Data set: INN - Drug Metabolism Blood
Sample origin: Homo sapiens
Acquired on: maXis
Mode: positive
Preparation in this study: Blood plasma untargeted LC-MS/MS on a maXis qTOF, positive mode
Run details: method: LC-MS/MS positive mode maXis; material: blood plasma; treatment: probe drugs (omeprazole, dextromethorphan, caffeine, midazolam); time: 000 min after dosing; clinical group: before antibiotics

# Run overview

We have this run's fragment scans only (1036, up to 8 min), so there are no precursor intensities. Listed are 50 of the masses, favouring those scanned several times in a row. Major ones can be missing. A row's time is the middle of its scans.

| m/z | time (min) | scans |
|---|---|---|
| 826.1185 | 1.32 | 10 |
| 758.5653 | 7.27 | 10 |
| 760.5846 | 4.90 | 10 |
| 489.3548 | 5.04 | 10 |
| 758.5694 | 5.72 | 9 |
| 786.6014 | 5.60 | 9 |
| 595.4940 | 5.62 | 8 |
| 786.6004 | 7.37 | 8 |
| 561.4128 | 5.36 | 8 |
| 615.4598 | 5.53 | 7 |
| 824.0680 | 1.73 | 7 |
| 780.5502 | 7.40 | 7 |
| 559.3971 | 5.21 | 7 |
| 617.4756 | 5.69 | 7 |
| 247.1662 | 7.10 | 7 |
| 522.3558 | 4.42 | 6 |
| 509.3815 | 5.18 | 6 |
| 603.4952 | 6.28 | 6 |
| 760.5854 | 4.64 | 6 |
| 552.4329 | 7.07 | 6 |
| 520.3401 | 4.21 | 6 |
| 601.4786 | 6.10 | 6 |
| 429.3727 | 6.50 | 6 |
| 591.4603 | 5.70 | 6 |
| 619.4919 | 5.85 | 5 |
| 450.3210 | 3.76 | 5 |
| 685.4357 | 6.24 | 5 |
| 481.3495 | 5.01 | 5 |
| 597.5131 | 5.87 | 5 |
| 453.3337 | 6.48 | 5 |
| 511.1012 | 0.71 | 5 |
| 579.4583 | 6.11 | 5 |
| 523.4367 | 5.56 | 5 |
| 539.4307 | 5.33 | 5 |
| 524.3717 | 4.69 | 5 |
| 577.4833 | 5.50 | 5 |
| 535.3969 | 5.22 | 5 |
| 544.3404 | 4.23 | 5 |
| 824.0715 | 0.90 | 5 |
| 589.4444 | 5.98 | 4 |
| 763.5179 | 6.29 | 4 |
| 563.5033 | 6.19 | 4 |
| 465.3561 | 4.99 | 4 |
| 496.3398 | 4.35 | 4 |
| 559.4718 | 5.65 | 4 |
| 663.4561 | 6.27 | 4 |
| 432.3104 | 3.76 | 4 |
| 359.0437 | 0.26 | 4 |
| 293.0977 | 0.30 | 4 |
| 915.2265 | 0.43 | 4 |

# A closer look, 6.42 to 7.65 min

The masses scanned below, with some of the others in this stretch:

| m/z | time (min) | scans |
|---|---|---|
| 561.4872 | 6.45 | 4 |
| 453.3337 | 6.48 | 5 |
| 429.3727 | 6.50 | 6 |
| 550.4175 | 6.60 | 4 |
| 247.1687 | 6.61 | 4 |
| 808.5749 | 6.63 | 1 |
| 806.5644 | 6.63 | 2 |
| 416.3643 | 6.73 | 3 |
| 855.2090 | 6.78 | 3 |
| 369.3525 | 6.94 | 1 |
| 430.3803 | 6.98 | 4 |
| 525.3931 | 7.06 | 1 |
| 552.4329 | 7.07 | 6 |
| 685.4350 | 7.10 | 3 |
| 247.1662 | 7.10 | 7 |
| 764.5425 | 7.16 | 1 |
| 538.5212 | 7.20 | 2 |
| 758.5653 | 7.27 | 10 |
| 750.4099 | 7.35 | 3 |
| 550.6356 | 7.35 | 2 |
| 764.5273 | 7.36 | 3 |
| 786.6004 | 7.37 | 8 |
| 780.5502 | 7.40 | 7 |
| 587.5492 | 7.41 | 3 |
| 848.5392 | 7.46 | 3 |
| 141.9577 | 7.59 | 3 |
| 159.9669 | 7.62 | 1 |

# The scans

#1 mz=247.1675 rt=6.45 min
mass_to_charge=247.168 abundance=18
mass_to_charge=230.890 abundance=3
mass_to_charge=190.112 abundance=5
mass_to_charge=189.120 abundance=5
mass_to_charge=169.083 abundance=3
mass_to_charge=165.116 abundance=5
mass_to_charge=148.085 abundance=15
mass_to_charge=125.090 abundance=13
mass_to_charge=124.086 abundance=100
Best ion formula, uncertain: C12H19N6+. This scan alone may not settle the call.
Assigned peaks: m/z 124.086 C6H10N3+ | m/z 247.168 precursor

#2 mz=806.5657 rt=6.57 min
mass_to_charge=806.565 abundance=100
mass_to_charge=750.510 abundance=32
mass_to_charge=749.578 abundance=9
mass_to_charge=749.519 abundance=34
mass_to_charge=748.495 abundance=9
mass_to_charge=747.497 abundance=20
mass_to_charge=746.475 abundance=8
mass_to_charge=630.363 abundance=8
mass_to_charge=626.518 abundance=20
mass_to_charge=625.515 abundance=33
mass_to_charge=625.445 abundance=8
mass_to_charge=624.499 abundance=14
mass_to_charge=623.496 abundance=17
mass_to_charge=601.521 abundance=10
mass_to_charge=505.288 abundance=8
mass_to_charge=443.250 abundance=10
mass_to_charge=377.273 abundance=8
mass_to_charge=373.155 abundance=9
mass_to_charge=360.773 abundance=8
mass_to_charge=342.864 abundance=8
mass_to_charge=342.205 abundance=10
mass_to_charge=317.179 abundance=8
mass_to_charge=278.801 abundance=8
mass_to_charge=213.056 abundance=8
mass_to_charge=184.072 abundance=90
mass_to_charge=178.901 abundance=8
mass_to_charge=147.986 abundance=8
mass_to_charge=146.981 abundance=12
Tentatively the lipid PC 38:6 (C46H80NO8P, [M+H]+).
Assigned peaks: m/z 184.072 C5H15NO4P+ | m/z 505.288 C25H46O8P+ | m/z 624.499 C40H66NO4+ | m/z 747.497 C43H72O8P+ (C3H9N lost) | m/z 806.565 precursor

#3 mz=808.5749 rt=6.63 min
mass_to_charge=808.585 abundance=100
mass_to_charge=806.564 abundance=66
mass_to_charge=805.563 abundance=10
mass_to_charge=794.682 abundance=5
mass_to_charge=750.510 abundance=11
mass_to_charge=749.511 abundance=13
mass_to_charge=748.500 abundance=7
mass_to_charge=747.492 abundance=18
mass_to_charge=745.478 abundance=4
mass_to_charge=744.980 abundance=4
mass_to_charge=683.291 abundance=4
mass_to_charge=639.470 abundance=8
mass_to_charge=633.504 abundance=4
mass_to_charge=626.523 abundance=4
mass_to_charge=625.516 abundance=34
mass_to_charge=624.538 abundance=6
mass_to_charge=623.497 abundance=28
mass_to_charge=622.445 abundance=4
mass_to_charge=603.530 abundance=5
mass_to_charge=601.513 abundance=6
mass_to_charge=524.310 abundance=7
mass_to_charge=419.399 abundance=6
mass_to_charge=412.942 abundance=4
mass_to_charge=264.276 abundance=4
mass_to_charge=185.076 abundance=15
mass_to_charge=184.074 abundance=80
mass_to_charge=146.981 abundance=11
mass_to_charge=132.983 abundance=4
Best ion formula, uncertain: C46H81NO8P+. What was isolated is the M+2 isotope of that ion.

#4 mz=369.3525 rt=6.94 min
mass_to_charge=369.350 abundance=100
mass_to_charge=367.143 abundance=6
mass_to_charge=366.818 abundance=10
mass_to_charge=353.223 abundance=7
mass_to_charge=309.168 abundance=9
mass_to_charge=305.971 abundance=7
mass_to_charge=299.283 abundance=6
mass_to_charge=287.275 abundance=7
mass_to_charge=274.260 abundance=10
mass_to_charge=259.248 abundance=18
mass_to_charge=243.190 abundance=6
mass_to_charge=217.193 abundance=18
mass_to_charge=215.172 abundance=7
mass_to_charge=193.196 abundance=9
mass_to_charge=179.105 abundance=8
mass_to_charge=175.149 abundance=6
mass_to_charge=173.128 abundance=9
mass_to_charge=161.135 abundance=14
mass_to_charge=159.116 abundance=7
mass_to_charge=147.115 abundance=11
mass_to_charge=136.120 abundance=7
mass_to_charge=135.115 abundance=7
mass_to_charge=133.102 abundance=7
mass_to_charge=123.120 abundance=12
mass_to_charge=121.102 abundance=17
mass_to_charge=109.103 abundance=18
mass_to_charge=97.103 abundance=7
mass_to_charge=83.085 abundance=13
Ion formula C27H45+; adduct and structure open. This scan alone may not settle the call.

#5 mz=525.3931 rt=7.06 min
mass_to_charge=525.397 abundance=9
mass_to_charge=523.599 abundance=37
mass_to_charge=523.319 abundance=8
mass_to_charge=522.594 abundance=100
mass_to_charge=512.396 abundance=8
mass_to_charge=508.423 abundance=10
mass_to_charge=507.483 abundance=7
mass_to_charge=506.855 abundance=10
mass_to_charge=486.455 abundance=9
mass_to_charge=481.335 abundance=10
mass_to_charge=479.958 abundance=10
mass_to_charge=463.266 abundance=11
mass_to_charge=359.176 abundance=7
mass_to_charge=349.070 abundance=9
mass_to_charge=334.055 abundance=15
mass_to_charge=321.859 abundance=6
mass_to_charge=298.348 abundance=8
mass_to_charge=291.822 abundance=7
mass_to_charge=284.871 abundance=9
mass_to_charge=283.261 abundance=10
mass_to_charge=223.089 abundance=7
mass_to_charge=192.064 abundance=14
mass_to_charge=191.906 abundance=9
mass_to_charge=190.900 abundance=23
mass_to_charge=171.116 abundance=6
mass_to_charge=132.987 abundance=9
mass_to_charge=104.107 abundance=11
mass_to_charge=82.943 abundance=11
By mass alone: 171.116 C13H15+, 104.107 C5H14NO+. No formula scored well. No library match.

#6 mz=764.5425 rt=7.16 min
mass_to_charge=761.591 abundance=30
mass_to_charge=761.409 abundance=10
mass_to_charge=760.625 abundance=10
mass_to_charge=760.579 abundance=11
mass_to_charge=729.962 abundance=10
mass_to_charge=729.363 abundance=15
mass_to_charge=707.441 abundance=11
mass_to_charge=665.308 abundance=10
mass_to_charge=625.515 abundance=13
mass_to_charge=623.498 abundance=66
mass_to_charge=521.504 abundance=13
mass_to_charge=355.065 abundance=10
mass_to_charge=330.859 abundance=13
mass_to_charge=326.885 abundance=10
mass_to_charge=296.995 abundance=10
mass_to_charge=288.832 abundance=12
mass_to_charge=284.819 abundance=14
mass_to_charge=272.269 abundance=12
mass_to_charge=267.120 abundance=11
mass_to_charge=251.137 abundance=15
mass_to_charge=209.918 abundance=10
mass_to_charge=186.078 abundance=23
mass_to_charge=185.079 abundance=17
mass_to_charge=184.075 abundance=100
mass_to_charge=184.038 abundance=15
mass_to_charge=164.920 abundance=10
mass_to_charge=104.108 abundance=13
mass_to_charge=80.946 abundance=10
Ion formula C40H79NO10P+; adduct and structure open.
Assigned peaks: m/z 184.038 C11H6NO2+ | m/z 184.075 C12H10NO+ | m/z 267.120 C14H19O5+ | m/z 521.504 C38H65+ | m/z 623.498 C34H72O7P+ | m/z 625.515 C34H74O7P+

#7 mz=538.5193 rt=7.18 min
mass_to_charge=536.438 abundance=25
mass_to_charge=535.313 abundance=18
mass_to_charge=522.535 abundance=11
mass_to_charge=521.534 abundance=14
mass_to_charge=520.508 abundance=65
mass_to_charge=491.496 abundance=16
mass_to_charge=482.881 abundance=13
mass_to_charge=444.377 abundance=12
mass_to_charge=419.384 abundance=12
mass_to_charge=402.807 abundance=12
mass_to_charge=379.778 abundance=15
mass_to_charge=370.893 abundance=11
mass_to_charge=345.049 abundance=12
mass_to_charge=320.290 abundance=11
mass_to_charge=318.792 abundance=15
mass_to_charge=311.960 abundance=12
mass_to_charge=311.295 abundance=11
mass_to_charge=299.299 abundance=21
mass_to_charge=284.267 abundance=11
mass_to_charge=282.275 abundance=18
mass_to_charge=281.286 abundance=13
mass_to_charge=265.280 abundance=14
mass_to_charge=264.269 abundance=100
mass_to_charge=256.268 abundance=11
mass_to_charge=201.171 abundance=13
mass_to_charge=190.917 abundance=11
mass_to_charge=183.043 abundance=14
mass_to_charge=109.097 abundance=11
Best ion formula, uncertain: C34H68NO3+. Much of the strong signal is not assigned to this ion.

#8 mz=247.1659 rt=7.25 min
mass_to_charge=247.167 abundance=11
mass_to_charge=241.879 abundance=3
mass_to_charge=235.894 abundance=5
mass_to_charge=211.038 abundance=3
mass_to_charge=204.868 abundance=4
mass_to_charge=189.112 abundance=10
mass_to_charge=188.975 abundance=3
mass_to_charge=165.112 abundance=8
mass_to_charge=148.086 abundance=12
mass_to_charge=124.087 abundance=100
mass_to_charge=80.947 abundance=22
Ion formula C12H19N6+; adduct and structure open.
Assigned peaks: m/z 124.087 C6H10N3+ | m/z 148.086 C8H10N3+ (C4H9N3 lost) | m/z 189.112 C10H13N4+ (C2H6N2 lost) | m/z 247.167 precursor

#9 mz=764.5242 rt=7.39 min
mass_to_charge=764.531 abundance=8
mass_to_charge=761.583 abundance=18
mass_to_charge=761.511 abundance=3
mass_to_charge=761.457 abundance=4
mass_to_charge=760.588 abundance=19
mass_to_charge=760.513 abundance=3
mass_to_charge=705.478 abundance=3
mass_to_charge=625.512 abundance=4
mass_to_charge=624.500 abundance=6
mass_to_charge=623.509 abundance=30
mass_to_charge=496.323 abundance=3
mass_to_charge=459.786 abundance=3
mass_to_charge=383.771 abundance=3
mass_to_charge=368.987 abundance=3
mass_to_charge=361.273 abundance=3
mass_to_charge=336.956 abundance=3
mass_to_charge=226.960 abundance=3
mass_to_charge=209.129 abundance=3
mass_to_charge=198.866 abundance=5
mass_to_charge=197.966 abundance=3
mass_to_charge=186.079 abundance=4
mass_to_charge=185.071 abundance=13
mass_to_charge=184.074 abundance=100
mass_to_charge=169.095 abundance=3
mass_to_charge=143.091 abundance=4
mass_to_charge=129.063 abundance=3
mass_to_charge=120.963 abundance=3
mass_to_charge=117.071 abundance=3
Ion formula C43H75NO8P+; adduct and structure open.
Assigned peaks: m/z 184.074 C5H15NO4P+

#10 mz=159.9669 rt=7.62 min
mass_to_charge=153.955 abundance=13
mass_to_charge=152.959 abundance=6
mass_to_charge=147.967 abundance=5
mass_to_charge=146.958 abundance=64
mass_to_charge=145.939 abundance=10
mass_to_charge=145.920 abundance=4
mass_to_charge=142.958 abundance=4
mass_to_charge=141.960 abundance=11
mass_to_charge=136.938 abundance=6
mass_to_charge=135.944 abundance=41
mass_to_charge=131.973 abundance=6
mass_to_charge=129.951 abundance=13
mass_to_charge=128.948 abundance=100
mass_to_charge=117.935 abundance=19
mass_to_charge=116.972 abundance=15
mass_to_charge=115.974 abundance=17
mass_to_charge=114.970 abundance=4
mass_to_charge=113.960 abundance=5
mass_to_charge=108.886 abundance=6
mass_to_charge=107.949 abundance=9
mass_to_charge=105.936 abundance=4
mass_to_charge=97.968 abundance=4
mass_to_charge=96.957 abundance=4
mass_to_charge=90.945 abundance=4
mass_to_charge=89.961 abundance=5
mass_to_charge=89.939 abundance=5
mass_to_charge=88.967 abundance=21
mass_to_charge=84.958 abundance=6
Reads as inorganic or metal-containing ion.

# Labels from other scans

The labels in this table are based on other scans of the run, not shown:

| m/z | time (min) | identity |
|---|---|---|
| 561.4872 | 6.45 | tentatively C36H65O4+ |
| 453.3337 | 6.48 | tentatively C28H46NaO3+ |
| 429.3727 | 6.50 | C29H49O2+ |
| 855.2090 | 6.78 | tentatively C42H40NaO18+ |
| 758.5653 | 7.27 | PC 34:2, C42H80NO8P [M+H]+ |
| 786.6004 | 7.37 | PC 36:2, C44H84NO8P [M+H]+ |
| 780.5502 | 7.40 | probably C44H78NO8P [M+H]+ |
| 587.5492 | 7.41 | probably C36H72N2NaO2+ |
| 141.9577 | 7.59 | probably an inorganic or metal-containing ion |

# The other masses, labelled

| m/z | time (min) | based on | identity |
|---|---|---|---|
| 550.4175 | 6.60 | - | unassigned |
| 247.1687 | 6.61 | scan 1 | tentatively C12H19N6+ |
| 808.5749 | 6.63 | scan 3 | perhaps an isotope peak of C46H81NO8P+ |
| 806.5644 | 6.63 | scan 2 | tentatively PC 38:6, C46H80NO8P [M+H]+ |
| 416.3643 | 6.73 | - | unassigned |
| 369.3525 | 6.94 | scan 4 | probably C27H45+ |
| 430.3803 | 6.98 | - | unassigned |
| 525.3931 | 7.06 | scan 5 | unassigned |
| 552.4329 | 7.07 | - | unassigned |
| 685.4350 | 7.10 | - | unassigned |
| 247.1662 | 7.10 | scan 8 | C12H19N6+ |
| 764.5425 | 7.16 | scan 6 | C40H79NO10P+ |
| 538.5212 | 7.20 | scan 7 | tentatively C34H68NO3+ (the spectrum may be mixed) |
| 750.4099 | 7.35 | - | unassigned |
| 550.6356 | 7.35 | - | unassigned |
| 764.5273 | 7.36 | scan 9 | C43H75NO8P+ |
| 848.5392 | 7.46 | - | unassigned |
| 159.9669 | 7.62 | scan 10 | probably an inorganic or metal-containing ion |